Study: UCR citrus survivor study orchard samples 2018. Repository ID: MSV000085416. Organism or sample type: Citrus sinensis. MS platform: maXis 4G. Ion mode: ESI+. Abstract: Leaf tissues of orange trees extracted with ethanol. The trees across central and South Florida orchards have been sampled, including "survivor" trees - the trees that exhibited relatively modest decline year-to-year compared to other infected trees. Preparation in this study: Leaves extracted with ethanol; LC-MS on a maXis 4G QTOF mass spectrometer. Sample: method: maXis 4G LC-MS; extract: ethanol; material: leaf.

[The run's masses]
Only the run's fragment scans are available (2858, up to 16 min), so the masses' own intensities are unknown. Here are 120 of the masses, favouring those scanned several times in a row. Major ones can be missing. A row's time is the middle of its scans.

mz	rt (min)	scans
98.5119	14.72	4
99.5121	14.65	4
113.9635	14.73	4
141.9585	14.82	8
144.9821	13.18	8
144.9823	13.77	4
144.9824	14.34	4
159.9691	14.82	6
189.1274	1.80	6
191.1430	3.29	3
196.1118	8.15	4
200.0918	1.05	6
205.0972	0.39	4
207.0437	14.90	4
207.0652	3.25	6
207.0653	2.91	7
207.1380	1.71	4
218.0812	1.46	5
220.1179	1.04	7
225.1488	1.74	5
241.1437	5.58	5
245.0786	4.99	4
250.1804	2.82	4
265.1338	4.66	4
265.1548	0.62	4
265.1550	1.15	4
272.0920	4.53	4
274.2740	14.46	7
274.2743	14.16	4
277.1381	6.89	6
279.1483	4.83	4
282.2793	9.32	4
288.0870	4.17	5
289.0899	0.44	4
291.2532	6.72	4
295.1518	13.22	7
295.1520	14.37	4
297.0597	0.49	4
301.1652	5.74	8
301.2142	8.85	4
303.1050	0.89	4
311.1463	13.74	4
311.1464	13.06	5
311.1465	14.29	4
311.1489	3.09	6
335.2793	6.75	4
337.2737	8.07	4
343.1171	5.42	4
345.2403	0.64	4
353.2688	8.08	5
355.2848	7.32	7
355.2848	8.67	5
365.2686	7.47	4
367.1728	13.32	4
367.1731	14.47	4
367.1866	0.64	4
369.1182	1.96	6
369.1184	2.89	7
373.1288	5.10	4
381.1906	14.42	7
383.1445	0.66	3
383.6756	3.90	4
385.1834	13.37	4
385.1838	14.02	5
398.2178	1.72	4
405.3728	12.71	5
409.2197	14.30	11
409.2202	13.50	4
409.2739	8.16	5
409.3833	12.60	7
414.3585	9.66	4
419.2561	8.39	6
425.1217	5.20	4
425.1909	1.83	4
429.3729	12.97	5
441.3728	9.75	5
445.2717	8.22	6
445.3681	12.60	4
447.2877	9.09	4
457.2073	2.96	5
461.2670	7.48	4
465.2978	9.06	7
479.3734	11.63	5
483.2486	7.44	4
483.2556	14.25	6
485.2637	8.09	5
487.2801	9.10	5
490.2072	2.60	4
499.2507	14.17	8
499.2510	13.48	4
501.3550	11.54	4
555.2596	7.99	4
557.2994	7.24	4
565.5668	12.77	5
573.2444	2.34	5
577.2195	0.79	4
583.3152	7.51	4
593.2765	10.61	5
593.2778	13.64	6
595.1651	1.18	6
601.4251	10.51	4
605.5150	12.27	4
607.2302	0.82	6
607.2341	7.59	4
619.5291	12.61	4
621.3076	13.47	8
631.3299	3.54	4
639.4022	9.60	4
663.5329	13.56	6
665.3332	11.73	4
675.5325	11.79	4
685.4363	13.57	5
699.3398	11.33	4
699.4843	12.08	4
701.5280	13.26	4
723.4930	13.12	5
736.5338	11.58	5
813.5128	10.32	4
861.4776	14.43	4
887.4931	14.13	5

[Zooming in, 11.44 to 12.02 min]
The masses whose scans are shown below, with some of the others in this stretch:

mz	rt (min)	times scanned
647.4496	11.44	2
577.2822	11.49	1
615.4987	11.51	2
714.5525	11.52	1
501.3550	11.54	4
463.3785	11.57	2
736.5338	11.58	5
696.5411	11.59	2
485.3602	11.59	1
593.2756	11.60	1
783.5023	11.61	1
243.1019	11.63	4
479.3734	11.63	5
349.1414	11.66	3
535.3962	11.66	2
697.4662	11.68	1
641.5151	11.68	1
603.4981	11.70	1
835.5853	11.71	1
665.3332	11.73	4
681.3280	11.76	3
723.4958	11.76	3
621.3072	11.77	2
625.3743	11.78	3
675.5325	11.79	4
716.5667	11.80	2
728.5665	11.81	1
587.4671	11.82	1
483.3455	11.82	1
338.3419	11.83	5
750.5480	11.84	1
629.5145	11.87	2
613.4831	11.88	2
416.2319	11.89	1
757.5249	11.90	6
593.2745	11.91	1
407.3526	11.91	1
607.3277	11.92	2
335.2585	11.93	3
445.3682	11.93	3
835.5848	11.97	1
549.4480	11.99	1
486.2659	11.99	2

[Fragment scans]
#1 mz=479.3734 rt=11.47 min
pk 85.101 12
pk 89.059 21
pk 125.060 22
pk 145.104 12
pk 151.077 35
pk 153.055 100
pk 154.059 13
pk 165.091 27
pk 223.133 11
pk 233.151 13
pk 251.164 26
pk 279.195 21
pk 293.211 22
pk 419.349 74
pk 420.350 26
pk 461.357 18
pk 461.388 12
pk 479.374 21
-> Composition C29H51O5+; not identified further.
Structure candidates for C29H50O5 [M+H]+, most likely first: Homocastasterone, CCC(C(C)C)C(O)C(O)C(C)C1CCC2C3CC(=O)C4CC(O)C(O)CC4(C)C3CCC12C: 0.10 | something else: 0.90
Fragment ions: 479.374 C29H51O5+ (precursor) | 293.211 C18H29O3+ | 279.195 C17H27O3+ | 251.164 C15H23O3+ | 223.133 C13H19O3+ | 165.091 C10H13O2+ | 153.055 C8H9O3+ | 125.060 C7H9O2+ | 85.101 C6H13+

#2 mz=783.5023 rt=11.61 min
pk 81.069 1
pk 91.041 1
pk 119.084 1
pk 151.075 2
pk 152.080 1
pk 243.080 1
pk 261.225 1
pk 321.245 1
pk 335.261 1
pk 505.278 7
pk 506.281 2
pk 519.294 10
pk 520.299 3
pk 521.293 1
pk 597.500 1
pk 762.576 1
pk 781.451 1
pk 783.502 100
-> Tentative composition C44H72NaO10+.
Fragment ions: 783.502 C44H72NaO10+ (precursor) | 597.500 C41H66NaO+ | 519.294 C29H43O8+ | 243.080 C18H11O+ | 151.075 C9H11O2+ | 81.069 C6H9+

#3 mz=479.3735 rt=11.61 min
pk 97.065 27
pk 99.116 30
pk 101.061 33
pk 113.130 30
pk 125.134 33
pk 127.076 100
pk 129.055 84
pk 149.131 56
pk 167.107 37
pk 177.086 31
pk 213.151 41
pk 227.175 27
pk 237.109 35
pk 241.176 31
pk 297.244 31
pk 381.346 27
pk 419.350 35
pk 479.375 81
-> Tentative composition C29H51O5+.

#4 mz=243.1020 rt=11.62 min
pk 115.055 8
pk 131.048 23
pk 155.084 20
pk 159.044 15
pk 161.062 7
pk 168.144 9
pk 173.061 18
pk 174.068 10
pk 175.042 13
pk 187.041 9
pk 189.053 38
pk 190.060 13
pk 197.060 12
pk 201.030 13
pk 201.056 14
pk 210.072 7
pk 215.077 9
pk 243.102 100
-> Composition C15H15O3+; not identified further.

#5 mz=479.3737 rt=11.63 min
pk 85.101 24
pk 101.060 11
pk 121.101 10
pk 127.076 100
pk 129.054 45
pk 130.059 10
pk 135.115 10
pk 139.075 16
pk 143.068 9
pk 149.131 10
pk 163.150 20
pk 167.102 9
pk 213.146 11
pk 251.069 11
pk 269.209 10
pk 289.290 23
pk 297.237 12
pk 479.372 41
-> Tentative composition C29H51O5+.
Structure candidates for C29H50O5 [M+H]+, most likely first: Homocastasterone, CCC(C(C)C)C(O)C(O)C(C)C1CCC2C3CC(=O)C4CC(O)C(O)CC4(C)C3CCC12C: 0.20 | C=CC(CCCCOC1CCC(C(=O)OC2CCC(C3CCC(CCC)CC3)CC2)CC1)OO: 0.04 | something else: 0.76
Fragment ions: 479.372 C29H51O5+ (precursor) | 149.131 C11H17+ | 139.075 C8H11O2+ | 129.054 C6H9O3+ | 127.076 C7H11O2+ | 121.101 C9H13+ | 101.060 C5H9O2+ | 85.101 C6H13+

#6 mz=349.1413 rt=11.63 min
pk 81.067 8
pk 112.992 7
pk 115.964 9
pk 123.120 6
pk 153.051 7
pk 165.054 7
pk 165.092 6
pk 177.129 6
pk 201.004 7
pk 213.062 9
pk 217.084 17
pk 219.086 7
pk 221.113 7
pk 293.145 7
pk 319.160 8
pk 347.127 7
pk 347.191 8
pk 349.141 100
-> Tentative composition C20H22NaO4+.

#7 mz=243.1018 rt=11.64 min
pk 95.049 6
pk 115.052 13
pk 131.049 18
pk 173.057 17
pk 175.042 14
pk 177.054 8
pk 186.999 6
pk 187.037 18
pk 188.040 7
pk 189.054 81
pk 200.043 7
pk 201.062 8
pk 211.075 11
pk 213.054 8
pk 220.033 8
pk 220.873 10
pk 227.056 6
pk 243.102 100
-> Composition C15H15O3+; not identified further. Class: Coumarins and derivatives.
Structure candidates, most likely first: Auraptenol, C=C(C)C(O)Cc1c(OC)ccc2ccc(=O)oc12 as [M+H-H2O]+: 0.14 | Meranzin, COc1ccc2ccc(=O)oc2c1CC(O)C(C)(C)O as [M+H-2H2O]+: 0.07 | 7-methoxy-8-[(1Z,3E)-penta-1,3-dienyl]chromen-2-one, CC=CC=Cc1c(OC)ccc2ccc(=O)oc12 as [M+H]+: 0.04 | something else: 0.75
Fragment ions: 243.102 C15H15O3+ (precursor) | 213.054 C13H9O3+ (loss of C2H6) | 211.075 C14H11O2+ (loss of CH4O) | 189.054 C11H9O3+ (loss of C4H6) | 177.054 C10H9O3+ (loss of C5H6) | 131.049 C9H7O+ | 95.049 C6H7O+

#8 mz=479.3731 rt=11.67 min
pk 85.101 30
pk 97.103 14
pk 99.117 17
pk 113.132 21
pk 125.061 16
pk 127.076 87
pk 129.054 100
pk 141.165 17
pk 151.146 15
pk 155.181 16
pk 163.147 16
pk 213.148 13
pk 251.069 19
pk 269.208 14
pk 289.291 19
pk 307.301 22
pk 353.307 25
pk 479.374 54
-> Tentative composition C29H51O5+.
Structure candidates for C29H50O5 [M+H]+, most likely first: Homocastasterone, CCC(C(C)C)C(O)C(O)C(C)C1CCC2C3CC(=O)C4CC(O)C(O)CC4(C)C3CCC12C: 0.10 | CCC(C(C)C)C(O)C(O)C(C)C1CCC2C3CC(=O)C4(O)CC(O)CCC4(C)C3CCC12C: 0.05 | something else: 0.85
Fragment ions: 479.374 C29H51O5+ (precursor) | 213.148 C12H21O3+ | 163.147 C12H19+ | 129.054 C6H9O3+ | 127.076 C7H11O2+ | 113.132 C8H17+ | 99.117 C7H15+ | 85.101 C6H13+

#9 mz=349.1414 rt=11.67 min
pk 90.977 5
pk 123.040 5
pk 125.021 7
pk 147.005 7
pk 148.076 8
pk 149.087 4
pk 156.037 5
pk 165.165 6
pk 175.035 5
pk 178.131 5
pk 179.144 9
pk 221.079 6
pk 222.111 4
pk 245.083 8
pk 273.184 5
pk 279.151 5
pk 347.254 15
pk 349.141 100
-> Composition C20H22NaO4+; not identified further. Another ion of the same compound would help confirm this.

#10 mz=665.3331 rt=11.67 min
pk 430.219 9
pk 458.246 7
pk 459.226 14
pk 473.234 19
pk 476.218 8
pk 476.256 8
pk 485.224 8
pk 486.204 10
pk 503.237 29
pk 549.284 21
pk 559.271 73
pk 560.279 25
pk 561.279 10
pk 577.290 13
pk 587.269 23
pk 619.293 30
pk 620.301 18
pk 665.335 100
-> C37H42FN8O3+ fits the precursor's mass; [M+H]+ of C37H41FN8O3. Structure not assigned.
Fragment ions: 665.335 C37H42FN8O3+ (precursor) | 619.293 C35H36FN8O2+ (loss of C2H6O) | 577.290 C34H37N6O3+ (loss of C3H5FN2) | 485.224 C30H30FN2O3+ | 476.218 C28H26N7O+ | 430.219 C28H29FNO2+

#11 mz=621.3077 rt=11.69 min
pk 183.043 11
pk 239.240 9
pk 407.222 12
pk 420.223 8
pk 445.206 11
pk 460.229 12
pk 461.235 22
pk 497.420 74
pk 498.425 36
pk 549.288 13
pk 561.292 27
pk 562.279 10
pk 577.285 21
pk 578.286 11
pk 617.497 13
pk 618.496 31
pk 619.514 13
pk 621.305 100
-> No formula scored well. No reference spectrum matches.

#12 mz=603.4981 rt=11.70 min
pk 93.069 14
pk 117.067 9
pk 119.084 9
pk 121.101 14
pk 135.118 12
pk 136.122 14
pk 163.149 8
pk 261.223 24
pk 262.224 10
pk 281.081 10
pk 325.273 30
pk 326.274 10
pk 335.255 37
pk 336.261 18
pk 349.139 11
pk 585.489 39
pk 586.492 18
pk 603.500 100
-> Tentative composition C38H67O5+.

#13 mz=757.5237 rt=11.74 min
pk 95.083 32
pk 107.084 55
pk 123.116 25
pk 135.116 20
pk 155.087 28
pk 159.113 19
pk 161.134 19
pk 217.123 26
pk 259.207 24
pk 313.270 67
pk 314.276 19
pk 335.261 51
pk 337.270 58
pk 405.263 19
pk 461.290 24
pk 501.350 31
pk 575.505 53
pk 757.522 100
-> Tentative composition C45H73O9+. This scan alone may not settle the call.

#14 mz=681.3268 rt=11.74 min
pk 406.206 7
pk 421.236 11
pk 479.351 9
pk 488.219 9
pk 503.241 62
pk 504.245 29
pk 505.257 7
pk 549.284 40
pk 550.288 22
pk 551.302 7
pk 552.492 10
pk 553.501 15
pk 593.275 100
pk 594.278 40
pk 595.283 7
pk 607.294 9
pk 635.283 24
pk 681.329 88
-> Mass differences fit C2H6O to 635.283, C5H8O4 to 549.284. No formula scored well. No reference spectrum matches.

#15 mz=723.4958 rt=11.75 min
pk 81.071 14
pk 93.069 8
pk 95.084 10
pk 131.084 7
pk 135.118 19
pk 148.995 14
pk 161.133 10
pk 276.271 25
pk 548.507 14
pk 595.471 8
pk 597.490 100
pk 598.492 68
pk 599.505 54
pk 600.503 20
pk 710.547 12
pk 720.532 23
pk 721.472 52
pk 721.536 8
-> Likely formula C41H71O8P ([M+H]+, ion C41H72O8P+).

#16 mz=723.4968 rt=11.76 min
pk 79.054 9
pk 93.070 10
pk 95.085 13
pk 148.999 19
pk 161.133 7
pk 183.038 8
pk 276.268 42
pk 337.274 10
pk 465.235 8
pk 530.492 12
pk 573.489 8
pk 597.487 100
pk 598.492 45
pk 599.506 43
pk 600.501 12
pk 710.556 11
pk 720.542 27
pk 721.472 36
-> Likely formula C41H71O8P ([M+H]+, ion C41H72O8P+).

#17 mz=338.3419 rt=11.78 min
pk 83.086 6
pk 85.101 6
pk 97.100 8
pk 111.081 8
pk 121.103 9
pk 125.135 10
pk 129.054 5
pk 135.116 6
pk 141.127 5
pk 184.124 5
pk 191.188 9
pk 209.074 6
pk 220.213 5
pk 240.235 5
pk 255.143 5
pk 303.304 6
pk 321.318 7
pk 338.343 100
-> Composition C22H44NO+; not identified further. This scan alone may not settle the call.

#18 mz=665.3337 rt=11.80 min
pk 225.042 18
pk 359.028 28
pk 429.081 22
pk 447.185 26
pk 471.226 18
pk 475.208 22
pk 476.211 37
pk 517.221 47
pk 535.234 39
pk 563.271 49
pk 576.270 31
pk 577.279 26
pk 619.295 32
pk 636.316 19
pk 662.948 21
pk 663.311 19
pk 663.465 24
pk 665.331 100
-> Tentative composition C39H45N4O6+.
Fragment ions: 665.331 C39H45N4O6+ (precursor) | 577.279 C35H37N4O4+ (loss of C4H8O2) | 535.234 C32H31N4O4+ | 517.221 C32H29N4O3+ | 476.211 C31H28N2O3+• | 471.226 C29H31N2O4+ | 429.081 C22H13N4O6+ | 225.042 C13H7NO3+•

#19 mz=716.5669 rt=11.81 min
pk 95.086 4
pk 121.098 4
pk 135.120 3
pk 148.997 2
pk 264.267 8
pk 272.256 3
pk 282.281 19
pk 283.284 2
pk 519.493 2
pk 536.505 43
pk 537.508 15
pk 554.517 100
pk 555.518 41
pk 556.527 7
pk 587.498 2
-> Composition C40H78NO9+; not identified further. This scan alone may not settle the call.

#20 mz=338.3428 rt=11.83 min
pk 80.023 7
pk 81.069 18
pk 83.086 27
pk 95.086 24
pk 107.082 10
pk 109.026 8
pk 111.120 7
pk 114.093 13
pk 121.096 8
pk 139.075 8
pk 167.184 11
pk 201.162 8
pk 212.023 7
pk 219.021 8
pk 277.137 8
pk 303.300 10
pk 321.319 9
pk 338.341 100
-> Tentative composition C22H44NO+. This scan alone may not settle the call.

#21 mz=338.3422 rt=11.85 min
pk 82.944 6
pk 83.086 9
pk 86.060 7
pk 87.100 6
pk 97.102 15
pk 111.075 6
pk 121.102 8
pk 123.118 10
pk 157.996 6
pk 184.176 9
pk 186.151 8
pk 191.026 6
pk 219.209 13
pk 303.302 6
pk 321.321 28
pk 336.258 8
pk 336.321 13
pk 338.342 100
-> Tentative composition C22H44NO+. This scan alone may not settle the call.

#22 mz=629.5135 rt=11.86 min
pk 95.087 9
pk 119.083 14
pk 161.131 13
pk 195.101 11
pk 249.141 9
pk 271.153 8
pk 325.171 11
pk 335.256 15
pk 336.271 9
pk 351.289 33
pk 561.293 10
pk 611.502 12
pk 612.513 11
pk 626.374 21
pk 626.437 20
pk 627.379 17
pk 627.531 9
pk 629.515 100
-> Composition C40H69O5+; not identified further.

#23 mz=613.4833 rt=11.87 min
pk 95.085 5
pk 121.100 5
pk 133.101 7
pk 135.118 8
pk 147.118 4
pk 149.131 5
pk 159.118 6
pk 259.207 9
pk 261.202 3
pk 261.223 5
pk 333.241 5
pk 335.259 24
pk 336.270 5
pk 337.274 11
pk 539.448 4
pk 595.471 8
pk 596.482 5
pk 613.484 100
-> Likely formula C39H64O5 ([M+H]+, ion C39H65O5+).

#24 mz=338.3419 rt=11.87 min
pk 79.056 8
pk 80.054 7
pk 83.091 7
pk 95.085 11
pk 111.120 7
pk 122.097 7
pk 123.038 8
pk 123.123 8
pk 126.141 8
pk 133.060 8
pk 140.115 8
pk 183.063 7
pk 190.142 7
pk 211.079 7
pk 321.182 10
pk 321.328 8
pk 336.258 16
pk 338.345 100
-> By mass alone: 95.085 C7H11+. No formula scored well. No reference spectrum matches.

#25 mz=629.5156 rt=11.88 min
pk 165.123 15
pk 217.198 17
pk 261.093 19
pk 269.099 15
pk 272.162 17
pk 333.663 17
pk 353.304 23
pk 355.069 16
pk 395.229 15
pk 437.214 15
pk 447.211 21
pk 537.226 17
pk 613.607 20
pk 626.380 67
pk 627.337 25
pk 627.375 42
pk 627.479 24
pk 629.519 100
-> By mass alone: 165.123 C6H17N2O3+. No formula scored well. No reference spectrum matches.

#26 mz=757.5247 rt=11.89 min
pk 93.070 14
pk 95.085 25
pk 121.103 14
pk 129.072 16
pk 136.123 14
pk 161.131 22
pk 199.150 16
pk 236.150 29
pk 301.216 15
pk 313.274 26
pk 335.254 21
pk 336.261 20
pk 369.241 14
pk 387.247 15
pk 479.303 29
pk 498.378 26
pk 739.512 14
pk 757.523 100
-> Tentative composition C45H73O9+. This scan alone may not settle the call.

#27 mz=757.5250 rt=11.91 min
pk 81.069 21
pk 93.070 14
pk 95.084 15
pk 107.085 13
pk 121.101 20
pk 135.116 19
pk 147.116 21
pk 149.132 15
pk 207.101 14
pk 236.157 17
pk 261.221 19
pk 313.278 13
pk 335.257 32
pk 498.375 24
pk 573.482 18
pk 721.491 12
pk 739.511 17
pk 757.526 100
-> Tentative composition C45H73O9+.

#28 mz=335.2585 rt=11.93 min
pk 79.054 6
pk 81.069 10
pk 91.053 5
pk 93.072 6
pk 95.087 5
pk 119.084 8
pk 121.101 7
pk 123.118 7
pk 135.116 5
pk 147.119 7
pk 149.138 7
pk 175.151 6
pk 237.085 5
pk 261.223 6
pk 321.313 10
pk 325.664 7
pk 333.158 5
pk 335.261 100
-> By mass alone: 121.101 C9H13+, 79.054 C6H7+. No formula scored well. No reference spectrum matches.

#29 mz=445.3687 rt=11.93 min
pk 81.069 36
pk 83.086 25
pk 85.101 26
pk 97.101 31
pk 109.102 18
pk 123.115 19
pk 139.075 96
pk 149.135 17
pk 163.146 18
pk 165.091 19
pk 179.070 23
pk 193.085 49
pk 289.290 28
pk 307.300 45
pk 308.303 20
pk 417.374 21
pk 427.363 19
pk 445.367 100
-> Composition C29H49O3+; not identified further.
Fragment ions: 445.367 C29H49O3+ (precursor) | 417.374 C28H49O2+ (loss of CO) | 307.300 C21H39O+ | 193.085 C11H13O3+ | 179.070 C10H11O3+ | 165.091 C10H13O2+ | 139.075 C8H11O2+ | 109.102 C8H13+ | 97.101 C7H13+ | 85.101 C6H13+ | 83.086 C6H11+ | 81.069 C6H9+

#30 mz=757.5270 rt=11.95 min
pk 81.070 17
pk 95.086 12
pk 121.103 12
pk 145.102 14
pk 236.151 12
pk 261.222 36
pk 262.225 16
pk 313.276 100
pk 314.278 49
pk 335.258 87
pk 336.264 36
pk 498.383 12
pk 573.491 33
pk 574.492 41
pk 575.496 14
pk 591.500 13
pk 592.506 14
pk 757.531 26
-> Tentative composition C45H73O9+. This scan alone may not settle the call.

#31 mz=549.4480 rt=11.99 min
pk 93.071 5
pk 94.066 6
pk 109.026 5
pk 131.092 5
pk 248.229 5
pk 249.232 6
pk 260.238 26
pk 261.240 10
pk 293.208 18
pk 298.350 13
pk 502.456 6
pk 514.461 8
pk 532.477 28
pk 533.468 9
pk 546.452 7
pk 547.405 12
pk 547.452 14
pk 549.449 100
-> By mass alone: 94.066 C6H8N+. No formula scored well. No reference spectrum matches.

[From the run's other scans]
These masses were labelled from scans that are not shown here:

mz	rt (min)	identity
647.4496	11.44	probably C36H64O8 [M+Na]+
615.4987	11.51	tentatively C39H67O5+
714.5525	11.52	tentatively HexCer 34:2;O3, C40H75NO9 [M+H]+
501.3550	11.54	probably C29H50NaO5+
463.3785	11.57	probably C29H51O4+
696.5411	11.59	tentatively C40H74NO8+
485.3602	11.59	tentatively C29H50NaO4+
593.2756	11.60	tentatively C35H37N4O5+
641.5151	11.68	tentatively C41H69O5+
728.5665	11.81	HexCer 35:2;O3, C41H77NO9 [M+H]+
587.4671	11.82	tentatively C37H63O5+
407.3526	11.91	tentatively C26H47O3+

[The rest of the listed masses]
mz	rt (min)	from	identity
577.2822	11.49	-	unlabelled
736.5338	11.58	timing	probably [M+Na]+ of the molecule that gives 714.5525 (tentatively HexCer 34:2;O3)
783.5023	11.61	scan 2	tentatively C44H72NaO10+
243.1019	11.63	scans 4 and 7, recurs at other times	probably C15H15O3+ (perhaps background, or a peak's tail)
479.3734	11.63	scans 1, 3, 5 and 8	C29H51O5+
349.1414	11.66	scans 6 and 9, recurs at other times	tentatively C20H22NaO4+ (perhaps background, or a peak's tail)
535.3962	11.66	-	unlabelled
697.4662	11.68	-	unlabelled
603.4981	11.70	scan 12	tentatively C38H67O5+
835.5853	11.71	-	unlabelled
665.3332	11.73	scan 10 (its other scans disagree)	probably C37H41FN8O3 [M+H]+
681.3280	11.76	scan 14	unlabelled
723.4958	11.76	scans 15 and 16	probably C41H71O8P [M+H]+
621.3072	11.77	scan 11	unlabelled
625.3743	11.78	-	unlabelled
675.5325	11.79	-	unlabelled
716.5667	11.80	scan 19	probably C40H78NO9+
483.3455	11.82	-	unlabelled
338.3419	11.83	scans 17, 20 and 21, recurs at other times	probably C22H44NO+ (perhaps background, or a peak's tail)
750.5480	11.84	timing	probably [M+Na]+ of the molecule that gives 728.5665 (HexCer 35:2;O3)
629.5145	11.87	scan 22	probably C40H69O5+
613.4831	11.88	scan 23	probably C39H64O5 [M+H]+
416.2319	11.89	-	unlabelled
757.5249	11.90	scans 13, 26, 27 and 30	tentatively C45H73O9+
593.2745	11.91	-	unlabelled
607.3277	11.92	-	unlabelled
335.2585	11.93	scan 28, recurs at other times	unlabelled (perhaps background, or a peak's tail)
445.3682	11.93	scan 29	C29H49O3+
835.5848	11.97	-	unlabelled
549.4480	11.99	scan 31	unlabelled
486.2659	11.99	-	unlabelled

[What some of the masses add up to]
- At 11.52 min, 2 masses probably come from one molecule, tentatively HexCer 34:2;O3 (C40H75NO9): 714.5525 [M+H]+ and 736.5338 [M+Na]+.
- At 11.81 min, 2 masses probably come from one molecule, HexCer 35:2;O3 (C41H77NO9): 728.5665 [M+H]+ and 750.5480 [M+Na]+.